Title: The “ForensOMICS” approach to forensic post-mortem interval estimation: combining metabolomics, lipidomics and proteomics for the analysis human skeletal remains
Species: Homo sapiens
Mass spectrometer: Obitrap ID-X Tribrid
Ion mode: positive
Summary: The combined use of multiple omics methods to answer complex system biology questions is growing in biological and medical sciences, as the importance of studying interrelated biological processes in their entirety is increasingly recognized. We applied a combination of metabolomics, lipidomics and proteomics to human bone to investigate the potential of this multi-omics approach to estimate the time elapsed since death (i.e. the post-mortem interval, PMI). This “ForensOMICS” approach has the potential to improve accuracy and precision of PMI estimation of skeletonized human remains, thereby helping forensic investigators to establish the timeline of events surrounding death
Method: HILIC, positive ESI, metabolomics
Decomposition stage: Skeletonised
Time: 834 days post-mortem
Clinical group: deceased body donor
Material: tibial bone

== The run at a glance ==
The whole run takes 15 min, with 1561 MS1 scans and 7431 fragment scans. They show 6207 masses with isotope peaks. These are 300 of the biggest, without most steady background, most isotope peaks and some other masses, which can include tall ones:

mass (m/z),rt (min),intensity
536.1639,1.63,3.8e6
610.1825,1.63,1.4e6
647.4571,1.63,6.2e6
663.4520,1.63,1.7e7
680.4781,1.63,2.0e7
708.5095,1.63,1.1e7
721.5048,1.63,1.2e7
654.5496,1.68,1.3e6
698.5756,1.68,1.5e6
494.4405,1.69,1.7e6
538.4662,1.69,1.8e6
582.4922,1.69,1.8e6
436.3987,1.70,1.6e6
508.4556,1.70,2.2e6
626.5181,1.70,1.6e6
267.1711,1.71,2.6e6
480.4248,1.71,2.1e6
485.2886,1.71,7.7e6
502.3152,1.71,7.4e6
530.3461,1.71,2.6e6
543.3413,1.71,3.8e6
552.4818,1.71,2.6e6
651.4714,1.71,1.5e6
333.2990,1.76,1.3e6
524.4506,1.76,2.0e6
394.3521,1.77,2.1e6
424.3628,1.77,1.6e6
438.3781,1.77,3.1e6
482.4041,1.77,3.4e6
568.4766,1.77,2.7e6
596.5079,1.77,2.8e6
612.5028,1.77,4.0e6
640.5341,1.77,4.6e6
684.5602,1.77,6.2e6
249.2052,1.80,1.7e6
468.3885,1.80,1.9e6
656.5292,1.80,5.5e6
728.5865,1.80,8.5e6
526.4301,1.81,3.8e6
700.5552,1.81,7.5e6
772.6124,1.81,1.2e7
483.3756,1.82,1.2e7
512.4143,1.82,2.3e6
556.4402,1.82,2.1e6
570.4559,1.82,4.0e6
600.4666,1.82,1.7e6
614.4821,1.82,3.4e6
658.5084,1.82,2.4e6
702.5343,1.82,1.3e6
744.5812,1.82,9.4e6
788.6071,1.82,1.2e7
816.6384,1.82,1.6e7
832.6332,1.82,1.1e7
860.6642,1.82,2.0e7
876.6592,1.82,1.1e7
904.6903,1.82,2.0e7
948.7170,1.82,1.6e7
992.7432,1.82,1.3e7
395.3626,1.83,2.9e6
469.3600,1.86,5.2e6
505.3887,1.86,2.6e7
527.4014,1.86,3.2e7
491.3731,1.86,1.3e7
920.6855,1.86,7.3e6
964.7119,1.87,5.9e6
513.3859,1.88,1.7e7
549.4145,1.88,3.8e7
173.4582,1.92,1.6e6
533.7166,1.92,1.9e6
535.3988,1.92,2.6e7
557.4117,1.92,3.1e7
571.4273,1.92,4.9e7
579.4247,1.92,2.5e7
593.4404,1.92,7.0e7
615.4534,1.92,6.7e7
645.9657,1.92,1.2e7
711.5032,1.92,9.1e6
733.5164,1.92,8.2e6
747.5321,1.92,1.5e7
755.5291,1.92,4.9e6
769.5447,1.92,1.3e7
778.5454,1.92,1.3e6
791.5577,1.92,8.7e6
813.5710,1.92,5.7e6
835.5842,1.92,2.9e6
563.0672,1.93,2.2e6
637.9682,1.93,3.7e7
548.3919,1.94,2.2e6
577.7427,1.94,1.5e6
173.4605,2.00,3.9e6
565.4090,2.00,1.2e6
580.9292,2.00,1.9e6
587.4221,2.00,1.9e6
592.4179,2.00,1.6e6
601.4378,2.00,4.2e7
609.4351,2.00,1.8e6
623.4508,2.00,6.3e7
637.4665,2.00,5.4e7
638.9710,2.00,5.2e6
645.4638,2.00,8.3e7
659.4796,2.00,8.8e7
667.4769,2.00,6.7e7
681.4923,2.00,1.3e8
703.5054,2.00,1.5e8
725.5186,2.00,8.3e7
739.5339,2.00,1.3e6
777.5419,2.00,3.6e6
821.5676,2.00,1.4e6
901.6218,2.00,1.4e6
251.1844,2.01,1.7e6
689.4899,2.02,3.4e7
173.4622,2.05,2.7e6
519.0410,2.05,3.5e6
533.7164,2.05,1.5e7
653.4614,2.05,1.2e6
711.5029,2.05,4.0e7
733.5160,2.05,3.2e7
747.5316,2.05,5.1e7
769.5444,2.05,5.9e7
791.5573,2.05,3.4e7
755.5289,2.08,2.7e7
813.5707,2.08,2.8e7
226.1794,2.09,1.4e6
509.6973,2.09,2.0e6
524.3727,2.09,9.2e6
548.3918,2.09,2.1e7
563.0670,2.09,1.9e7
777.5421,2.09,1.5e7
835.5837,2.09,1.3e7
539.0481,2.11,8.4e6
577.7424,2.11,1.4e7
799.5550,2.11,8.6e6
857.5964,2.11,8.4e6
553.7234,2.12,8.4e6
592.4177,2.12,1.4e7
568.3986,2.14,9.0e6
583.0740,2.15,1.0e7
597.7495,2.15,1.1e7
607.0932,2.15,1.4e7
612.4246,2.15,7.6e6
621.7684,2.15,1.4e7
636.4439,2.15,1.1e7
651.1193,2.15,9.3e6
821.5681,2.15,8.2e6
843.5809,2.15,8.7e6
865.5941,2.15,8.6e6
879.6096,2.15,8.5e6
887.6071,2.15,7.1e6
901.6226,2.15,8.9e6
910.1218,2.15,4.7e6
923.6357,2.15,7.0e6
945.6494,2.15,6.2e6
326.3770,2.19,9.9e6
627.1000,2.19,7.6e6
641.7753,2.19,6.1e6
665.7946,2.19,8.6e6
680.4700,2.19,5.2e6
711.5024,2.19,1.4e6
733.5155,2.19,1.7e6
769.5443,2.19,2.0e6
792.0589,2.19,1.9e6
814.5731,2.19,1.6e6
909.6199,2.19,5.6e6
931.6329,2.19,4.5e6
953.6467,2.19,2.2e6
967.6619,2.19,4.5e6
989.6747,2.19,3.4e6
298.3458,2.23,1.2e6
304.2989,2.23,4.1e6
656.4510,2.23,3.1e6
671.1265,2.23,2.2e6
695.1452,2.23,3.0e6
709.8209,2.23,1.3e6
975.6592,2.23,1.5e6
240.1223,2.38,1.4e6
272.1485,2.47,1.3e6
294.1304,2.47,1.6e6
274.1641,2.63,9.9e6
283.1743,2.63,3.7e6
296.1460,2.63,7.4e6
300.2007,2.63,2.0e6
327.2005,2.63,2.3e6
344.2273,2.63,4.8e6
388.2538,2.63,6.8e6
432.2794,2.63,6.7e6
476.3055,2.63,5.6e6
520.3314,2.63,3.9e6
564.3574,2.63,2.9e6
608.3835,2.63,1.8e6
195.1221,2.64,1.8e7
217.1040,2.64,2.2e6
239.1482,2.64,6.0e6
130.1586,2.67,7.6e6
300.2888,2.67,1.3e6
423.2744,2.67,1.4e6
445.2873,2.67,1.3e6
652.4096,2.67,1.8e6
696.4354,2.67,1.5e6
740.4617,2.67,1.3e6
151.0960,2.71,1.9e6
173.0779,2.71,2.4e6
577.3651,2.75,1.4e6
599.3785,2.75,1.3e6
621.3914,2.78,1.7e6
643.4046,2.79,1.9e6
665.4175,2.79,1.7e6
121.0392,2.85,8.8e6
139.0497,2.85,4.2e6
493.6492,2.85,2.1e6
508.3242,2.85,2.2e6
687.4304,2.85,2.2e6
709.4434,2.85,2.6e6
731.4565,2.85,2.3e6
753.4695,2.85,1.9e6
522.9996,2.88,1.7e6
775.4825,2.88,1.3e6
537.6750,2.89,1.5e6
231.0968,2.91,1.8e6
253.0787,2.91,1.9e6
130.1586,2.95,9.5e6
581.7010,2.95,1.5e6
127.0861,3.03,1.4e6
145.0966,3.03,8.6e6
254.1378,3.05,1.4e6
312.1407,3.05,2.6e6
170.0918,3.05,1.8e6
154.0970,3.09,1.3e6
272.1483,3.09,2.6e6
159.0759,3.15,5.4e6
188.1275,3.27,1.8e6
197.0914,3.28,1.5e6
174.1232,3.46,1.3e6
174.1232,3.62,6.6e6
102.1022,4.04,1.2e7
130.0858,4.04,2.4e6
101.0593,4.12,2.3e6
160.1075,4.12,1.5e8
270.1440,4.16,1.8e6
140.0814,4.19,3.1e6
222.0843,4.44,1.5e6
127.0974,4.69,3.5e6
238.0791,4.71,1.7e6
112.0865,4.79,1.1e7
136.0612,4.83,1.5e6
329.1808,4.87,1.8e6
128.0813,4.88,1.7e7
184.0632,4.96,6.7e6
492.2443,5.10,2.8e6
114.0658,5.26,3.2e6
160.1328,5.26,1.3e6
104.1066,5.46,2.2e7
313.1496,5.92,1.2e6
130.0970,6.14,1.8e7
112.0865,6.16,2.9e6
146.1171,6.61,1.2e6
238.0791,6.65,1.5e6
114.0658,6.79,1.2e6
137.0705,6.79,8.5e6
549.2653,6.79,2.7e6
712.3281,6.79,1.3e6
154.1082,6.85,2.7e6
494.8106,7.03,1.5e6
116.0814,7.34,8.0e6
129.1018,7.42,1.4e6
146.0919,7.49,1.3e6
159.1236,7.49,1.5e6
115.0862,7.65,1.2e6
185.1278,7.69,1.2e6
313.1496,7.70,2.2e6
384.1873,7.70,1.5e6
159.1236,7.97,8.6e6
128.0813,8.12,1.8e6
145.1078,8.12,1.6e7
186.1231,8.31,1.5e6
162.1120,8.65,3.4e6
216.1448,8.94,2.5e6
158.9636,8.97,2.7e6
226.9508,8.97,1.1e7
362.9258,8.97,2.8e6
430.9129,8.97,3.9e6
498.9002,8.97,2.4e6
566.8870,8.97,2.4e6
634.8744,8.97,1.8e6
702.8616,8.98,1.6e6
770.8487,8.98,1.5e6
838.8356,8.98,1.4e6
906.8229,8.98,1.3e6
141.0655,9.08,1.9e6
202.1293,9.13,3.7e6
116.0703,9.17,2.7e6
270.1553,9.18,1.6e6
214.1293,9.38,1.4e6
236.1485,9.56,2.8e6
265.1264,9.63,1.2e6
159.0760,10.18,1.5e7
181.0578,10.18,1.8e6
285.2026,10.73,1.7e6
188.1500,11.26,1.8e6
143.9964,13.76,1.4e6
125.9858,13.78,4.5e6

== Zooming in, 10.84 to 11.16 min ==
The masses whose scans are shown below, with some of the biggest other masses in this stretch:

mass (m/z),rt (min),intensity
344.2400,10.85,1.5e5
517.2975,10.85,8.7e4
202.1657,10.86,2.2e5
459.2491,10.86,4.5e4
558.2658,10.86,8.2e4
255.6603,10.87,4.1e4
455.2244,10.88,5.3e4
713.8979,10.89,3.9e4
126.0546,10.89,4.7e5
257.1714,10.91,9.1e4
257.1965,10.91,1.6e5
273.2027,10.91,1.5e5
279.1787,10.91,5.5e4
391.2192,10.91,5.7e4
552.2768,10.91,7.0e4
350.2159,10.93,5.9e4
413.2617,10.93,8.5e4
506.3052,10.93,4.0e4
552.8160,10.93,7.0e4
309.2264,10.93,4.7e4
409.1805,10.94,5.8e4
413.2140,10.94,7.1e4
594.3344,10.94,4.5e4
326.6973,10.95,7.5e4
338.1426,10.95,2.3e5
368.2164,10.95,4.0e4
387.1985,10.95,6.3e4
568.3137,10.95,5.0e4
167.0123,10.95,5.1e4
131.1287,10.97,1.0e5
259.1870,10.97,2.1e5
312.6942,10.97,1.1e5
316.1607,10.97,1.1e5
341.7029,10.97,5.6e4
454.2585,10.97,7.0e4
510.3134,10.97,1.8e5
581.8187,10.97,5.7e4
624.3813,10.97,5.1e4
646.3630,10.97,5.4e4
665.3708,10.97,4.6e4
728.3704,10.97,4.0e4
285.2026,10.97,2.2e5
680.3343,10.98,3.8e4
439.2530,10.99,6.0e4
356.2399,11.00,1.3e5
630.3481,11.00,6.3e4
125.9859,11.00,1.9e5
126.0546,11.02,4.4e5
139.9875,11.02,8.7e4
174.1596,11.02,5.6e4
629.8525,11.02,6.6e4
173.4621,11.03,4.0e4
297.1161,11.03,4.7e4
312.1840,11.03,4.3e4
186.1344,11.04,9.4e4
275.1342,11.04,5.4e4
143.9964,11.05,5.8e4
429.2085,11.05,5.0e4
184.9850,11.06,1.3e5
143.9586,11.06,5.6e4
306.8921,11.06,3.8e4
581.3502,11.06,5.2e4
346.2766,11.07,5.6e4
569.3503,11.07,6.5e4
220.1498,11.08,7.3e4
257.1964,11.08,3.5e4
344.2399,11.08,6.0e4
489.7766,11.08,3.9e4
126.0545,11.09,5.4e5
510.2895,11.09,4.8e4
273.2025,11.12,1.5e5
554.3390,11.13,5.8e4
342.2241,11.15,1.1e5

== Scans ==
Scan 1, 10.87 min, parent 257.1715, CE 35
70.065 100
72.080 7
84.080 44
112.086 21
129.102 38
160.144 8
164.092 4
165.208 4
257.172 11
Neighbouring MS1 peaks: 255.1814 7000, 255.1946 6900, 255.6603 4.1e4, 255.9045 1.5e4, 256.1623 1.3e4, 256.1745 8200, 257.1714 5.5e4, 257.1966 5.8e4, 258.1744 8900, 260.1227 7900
Not annotated. The spectrum may be mixed.

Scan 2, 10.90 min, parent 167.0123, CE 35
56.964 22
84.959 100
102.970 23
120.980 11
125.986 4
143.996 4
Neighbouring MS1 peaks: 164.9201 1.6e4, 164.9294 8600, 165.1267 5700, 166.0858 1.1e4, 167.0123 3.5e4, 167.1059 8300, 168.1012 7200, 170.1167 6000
Reads as calcium adduct ion (CaC5H7N2O2+).

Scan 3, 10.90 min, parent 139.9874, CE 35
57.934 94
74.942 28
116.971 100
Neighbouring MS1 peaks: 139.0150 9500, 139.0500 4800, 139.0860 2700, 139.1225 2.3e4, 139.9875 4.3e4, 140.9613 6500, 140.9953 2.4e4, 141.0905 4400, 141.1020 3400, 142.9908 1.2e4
Likely inorganic or metal-containing ion. This scan alone may not settle the call.

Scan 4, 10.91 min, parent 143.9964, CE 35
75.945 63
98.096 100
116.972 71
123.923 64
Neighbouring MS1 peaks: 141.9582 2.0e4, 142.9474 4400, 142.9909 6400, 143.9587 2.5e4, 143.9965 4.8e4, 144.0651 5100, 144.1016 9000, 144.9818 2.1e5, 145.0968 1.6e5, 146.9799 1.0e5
Likely inorganic or metal-containing ion.

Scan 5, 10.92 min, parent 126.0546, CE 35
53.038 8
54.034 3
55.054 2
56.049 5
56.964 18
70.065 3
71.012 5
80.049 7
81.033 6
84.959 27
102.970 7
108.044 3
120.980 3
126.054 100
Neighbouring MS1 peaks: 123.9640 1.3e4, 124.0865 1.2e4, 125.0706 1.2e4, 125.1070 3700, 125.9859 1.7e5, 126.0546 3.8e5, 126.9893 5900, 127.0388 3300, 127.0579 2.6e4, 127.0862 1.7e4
Ion C6H8NO2+, likely [M+H]+ of C6H7NO2; structure open.

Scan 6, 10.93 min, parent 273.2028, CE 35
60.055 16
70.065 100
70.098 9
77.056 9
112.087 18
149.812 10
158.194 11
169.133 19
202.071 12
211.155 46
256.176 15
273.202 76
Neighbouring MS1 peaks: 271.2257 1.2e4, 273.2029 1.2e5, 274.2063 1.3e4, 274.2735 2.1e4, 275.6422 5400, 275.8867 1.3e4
Ion C11H25N6O2+, likely [M+H]+ of C11H24N6O2; structure open. Class: Carboxylic acids and derivatives. This scan alone may not settle the call.
Assigned peaks:
  273.202: C11H25N6O2+ precursor
  256.176: C11H22N5O2+ (loss of NH3)
  211.155: C10H19N4O+ (loss of CH6N2O)
  169.133: C9H17N2O+ (loss of C2H8N4O)
  112.087: C5H10N3+ (loss of C6H15N3O2)
  70.065: C4H8N+

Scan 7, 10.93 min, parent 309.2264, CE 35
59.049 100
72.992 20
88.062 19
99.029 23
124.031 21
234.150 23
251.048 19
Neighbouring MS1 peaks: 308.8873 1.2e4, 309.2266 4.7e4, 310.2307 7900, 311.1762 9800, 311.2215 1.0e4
Ion formula C15H33O6+; adduct and structure open. This scan alone may not settle the call.
Assigned peaks:
  72.992: C2HO3+
  59.049: C3H7O+
Ranked candidates for C15H32O6 [M+H]+:
  PPG (5), CC(O)COC(C)COC(C)COC(C)COC(C)CO (42%)
  CC(O)COCC(C)OC(C)COCC(C)OC(C)CO (3%)
  CC(O)COC(C)COCC(C)OCC(C)OCC(C)O (3%)
  other (52%)

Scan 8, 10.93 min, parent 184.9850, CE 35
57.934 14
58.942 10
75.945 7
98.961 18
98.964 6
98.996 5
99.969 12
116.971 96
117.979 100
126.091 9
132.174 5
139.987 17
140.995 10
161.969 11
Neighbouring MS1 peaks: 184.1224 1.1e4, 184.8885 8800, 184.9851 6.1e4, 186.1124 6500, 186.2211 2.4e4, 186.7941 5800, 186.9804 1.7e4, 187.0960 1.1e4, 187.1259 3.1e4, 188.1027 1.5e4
Likely inorganic or metal-containing ion.

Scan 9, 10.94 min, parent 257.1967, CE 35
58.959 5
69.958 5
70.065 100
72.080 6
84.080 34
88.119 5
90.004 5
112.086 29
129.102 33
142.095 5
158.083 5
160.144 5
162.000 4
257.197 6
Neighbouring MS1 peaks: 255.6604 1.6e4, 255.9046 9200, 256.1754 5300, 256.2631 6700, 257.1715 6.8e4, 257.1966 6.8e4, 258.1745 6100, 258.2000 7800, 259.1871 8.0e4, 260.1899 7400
Ion C12H25N4O2+, likely [M+H]+ of C12H24N4O2; structure open.
Assigned peaks:
  257.197: C12H25N4O2+ precursor
  160.144: C7H18N3O+ (loss of C5H7NO)
  129.102: C6H13N2O+ (loss of C6H12N2O)
  112.086: C5H10N3+ (loss of C7H15NO2)
  84.080: C5H10N+ (loss of C7H15N3O2)
  72.080: C4H10N+ (loss of C8H15N3O2)
  70.065: C4H8N+ (loss of C8H17N3O2)
Ranked candidates for C12H24N4O2 [M+H]+:
  CNC(=O)C(CCCCN)NC(=O)C1CCCN1 (in silico) (16%)
  other (84%)

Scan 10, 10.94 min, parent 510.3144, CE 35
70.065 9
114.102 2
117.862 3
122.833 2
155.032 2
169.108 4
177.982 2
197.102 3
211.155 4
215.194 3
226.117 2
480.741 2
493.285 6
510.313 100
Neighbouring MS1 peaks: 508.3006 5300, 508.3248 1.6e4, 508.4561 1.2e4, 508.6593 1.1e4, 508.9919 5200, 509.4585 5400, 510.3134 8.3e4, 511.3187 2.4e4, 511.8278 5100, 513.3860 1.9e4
No confident match or formula.

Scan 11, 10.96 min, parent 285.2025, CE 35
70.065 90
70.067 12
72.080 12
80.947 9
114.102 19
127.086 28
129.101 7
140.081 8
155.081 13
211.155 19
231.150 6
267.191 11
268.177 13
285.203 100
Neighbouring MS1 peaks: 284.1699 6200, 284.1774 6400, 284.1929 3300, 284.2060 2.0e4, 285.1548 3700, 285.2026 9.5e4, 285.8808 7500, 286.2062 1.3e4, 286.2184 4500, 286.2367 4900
Ion C12H25N6O2+, likely [M+H]+ of C12H24N6O2; structure open. Class: Carboxylic acids and derivatives.
Assigned peaks:
  285.203: C12H25N6O2+ precursor
  267.191: C12H23N6O+ (loss of H2O)
  211.155: C10H19N4O+ (loss of C2H6N2O)
  155.081: C7H11N2O2+ (loss of C5H14N4)
  140.081: C6H10N3O+ (loss of C6H15N3O)
  129.101: C6H13N2O+ (loss of C6H12N4O)
  127.086: C6H11N2O+ (loss of C6H14N4O)
  114.102: C5H12N3+ (loss of C7H13N3O2)
  72.080: C4H10N+
  70.065: C4H8N+
Ranked candidates for C12H24N6O2 [M+H]+:
  N=C(N)NCCCCNC(=O)C1CCCN1C(=O)CN (in silico) (22%)
  other (78%)

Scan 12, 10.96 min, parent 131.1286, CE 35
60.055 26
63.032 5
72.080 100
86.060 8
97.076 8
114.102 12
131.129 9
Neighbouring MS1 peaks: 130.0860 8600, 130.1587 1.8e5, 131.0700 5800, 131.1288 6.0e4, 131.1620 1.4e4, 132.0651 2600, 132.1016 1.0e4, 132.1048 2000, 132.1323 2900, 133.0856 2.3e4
[M+H]+ of C5H14N4: Agmatine, N=C(N)NCCCCN. Class: Organonitrogen compounds.
Assigned peaks:
  131.129: C5H15N4+ precursor
  114.102: C5H12N3+ (loss of NH3)
  72.080: C4H10N+ (loss of CH5N3)
Ranked candidates for C5H14N4 [M+H]+:
  Agmatine, N=C(N)NCCCCN (94%)
  other (6%)

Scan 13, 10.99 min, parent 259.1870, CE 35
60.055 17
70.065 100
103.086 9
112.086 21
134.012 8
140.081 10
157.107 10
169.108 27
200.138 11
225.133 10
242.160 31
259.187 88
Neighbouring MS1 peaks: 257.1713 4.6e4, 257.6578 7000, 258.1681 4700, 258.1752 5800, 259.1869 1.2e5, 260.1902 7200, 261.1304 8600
Ion C10H23N6O2+, likely [M+H]+ of C10H22N6O2; structure open. Class: Carboxylic acids and derivatives.
Assigned peaks:
  259.187: C10H23N6O2+ precursor
  242.160: C10H20N5O2+ (loss of NH3)
  200.138: C9H18N3O2+ (loss of CH5N3)
  169.108: C7H13N4O+ (loss of C3H10N2O)
  157.107: C6H13N4O+ (loss of C4H10N2O)
  140.081: C6H10N3O+ (loss of C4H13N3O)
  112.086: C5H10N3+ (loss of C5H13N3O2)
  103.086: C4H11N2O+ (loss of C6H12N4O)
  70.065: C4H8N+ (loss of C6H15N5O2)
Ranked candidates for C10H22N6O2 [M+H]+:
  CCNC(=O)CNC(=O)C(N)CCCN=C(N)N (in silico) (10%)
  other (90%)

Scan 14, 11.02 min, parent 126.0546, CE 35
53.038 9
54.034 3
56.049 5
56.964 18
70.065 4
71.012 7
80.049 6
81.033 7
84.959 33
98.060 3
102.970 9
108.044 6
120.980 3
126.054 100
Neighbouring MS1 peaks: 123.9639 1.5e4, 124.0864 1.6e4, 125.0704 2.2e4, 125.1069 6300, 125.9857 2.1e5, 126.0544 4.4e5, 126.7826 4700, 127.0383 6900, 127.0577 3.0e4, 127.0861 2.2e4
Ion C6H8NO2+, likely [M+H]+ of C6H7NO2; structure open.

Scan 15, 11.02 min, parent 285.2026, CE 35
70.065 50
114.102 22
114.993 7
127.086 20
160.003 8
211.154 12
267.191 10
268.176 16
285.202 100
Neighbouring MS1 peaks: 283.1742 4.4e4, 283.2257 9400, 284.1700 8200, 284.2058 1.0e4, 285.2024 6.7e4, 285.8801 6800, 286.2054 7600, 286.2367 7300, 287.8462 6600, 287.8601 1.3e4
Ion C12H25N6O2+, likely [M+H]+ of C12H24N6O2; structure open. Class: Carboxylic acids and derivatives.
Assigned peaks:
  285.202: C12H25N6O2+ precursor
  268.176: C12H22N5O2+ (loss of NH3)
  267.191: C12H23N6O+ (loss of H2O)
  211.154: C10H19N4O+ (loss of C2H6N2O)
  127.086: C6H11N2O+ (loss of C6H14N4O)
  114.102: C5H12N3+ (loss of C7H13N3O2)
  70.065: C4H8N+
Ranked candidates for C12H24N6O2 [M+H]+:
  N=C(N)NCCCCNC(=O)C1CCCN1C(=O)CN (in silico) (22%)
  other (78%)

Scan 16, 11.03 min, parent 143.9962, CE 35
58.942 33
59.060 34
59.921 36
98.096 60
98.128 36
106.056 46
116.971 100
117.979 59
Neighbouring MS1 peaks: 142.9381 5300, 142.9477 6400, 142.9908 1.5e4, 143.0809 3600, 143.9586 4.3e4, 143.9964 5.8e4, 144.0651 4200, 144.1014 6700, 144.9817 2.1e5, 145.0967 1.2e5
Likely inorganic or metal-containing ion. This scan alone may not settle the call.

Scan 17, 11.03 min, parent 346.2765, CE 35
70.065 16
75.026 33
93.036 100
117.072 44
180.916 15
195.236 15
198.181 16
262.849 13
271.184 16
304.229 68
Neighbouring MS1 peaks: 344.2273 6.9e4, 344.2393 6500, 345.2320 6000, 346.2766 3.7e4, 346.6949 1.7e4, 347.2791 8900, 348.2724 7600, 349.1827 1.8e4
Losses from the precursor: C3H6 to 304.229. Ranked ion formulas (unconfirmed): C19H40NO2S+, score 0.27.

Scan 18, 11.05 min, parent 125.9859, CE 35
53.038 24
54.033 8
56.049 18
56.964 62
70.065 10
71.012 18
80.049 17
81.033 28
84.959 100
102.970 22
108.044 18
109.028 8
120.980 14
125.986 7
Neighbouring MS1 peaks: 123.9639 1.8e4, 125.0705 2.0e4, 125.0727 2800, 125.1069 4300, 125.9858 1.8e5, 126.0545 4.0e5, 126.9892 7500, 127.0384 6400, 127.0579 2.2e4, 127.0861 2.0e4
Unknown. The spectrum may be mixed.

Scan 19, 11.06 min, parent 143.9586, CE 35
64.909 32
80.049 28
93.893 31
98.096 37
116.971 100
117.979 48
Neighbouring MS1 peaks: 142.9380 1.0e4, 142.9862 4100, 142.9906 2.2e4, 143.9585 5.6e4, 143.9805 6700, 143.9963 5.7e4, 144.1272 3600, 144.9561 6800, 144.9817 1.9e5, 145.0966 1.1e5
Likely inorganic or metal-containing ion. The spectrum may be mixed.

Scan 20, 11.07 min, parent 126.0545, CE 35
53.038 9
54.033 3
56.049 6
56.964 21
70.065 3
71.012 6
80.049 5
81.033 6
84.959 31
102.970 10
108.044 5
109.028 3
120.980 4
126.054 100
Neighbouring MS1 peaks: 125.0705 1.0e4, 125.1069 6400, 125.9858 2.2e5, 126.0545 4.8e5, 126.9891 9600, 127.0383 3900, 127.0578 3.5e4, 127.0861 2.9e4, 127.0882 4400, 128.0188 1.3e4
Ion C6H8NO2+, likely [M+H]+ of C6H7NO2; structure open.

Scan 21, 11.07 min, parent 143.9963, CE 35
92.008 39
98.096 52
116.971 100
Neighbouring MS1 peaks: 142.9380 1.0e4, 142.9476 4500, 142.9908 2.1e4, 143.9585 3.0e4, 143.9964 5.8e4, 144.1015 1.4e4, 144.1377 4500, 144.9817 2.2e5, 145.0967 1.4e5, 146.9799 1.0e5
Likely inorganic or metal-containing ion. This scan alone may not settle the call.

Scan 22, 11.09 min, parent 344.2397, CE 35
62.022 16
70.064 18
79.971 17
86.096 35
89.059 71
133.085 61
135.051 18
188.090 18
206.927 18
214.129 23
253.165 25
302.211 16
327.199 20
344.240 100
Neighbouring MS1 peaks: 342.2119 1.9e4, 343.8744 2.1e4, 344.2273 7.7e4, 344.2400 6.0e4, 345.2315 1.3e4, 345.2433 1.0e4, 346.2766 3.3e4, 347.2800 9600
No annotation. The spectrum may be mixed.

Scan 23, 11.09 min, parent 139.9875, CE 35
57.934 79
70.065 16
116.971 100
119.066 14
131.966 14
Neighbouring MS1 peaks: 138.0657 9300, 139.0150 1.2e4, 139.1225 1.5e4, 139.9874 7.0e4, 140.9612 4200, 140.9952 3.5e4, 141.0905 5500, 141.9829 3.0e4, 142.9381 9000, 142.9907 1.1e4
Likely inorganic or metal-containing ion.

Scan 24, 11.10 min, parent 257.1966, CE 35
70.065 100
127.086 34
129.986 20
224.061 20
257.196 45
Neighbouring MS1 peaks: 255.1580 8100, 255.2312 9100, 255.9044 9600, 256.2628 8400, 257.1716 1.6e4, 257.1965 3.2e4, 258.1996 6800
Ion C12H25N4O2+, likely [M+H]+ of C12H24N4O2; structure open. This scan alone may not settle the call.
Assigned peaks:
  257.196: C12H25N4O2+ precursor
  127.086: C6H11N2O+ (loss of C6H14N2O)
  70.065: C4H8N+ (loss of C8H17N3O2)
Ranked candidates for C12H24N4O2 [M+H]+:
  NCCCCCNC(=O)C1CCCN1C(=O)CN (in silico) (17%)
  other (83%)

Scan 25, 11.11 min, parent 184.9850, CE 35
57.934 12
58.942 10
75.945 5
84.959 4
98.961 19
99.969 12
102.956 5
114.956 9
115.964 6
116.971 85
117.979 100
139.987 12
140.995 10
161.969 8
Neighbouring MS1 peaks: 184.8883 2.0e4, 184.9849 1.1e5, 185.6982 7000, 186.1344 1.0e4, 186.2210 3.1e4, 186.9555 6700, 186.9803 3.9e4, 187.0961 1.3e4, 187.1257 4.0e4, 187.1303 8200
Likely inorganic or metal-containing ion.

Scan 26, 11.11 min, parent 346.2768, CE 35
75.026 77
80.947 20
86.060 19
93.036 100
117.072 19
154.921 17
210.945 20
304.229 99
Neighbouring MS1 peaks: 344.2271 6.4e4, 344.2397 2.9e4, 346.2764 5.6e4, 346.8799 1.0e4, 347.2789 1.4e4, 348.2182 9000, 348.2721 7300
Losses from the precursor: C3H6 to 304.229. Ranked ion formulas (unconfirmed): C19H40NO2S+, score 0.12.

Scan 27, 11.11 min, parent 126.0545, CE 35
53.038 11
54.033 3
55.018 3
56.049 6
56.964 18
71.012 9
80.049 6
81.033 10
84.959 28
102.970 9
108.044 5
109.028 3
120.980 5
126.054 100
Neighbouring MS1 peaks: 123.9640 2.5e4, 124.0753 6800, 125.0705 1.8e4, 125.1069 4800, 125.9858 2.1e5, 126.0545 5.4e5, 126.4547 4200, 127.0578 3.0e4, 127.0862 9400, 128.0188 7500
Ion C6H8NO2+, likely [M+H]+ of C6H7NO2; structure open.

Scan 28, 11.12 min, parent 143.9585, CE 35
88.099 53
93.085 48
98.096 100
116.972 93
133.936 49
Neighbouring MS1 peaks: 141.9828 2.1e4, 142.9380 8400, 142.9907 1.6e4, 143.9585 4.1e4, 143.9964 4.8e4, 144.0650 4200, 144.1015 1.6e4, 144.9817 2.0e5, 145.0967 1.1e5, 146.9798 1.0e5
Likely inorganic or metal-containing ion. This scan alone may not settle the call. The spectrum may be mixed.

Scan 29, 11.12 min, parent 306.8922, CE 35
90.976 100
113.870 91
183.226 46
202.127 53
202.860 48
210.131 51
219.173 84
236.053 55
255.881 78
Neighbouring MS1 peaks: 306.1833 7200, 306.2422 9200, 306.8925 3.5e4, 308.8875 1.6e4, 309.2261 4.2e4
Likely inorganic or metal-containing ion. This scan alone may not settle the call.

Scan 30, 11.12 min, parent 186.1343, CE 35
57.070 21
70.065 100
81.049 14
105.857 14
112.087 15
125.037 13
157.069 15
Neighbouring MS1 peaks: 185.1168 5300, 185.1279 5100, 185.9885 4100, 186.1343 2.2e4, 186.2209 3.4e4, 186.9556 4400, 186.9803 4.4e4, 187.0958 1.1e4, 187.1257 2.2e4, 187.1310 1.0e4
Best ion formula, uncertain: C7H16N5O+. The spectrum may be mixed.
Assigned peaks:
  112.087: C5H10N3+ (loss of C2H6N2O)
  70.065: C4H8N+ (loss of C3H8N4O)
  57.070: C4H9+ (loss of C3H7N5O)

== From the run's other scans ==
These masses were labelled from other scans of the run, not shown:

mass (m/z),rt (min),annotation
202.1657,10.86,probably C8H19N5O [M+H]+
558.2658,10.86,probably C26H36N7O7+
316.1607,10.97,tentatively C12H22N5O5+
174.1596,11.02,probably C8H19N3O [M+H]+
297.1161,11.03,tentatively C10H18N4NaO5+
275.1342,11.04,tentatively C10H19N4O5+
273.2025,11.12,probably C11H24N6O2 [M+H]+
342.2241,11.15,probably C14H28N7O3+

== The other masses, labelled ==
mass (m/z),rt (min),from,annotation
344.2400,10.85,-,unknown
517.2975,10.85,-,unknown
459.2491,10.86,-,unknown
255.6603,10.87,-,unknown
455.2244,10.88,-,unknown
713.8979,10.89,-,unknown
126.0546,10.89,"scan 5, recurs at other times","probably C6H7NO2 [M+H]+ (perhaps background, or a peak's tail)"
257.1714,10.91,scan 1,unknown
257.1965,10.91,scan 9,probably C12H24N4O2 [M+H]+
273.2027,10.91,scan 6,probably C11H24N6O2 [M+H]+
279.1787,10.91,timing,probably [M+Na]+ of the molecule that gives 257.1965 (C12H24N4O2)
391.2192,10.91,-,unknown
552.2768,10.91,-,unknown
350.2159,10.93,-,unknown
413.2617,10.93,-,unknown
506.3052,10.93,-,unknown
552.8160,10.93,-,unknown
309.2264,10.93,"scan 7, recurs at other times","probably C15H33O6+ (perhaps background, or a peak's tail)"
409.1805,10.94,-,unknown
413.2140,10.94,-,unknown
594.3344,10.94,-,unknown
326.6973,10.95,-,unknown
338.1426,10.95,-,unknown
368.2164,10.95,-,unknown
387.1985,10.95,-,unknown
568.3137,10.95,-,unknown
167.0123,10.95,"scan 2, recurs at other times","probably a calcium adduct ion (perhaps background, or a peak's tail)"
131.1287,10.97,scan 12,"Agmatine, C5H14N4 [M+H]+"
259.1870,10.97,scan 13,probably C10H22N6O2 [M+H]+
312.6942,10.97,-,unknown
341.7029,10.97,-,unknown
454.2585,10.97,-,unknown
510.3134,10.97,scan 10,unknown
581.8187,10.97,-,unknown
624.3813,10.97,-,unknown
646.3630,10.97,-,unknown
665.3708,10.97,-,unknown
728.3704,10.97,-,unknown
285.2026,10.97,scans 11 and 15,probably C12H24N6O2 [M+H]+
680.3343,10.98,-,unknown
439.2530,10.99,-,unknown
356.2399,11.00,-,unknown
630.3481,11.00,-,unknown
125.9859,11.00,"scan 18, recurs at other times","unknown (perhaps background, or a peak's tail)"
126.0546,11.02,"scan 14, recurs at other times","probably C6H7NO2 [M+H]+ (perhaps background, or a peak's tail)"
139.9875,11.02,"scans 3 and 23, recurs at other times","probably an inorganic or metal-containing ion (perhaps background, or a peak's tail)"
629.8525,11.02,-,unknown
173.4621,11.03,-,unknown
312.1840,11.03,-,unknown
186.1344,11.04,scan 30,tentatively C7H16N5O+ (the spectrum may be mixed)
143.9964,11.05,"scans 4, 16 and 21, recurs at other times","probably an inorganic or metal-containing ion (perhaps background, or a peak's tail)"
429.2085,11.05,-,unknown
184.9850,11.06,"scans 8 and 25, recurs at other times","probably an inorganic or metal-containing ion (perhaps background, or a peak's tail)"
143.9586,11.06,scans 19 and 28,probably an inorganic or metal-containing ion
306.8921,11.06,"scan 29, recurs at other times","probably an inorganic or metal-containing ion (perhaps background, or a peak's tail)"
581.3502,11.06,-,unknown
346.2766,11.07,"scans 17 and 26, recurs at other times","unknown (perhaps background, or a peak's tail)"
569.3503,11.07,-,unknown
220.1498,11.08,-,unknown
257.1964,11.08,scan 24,probably C12H24N4O2 [M+H]+
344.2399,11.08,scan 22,unknown
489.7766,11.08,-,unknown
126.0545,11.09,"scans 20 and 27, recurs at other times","probably C6H7NO2 [M+H]+ (perhaps background, or a peak's tail)"
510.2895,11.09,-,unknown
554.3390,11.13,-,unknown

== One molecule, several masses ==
- At 10.91 min, 2 masses probably come from one molecule, C12H24N4O2: 257.1965 [M+H]+ and 279.1787 [M+Na]+.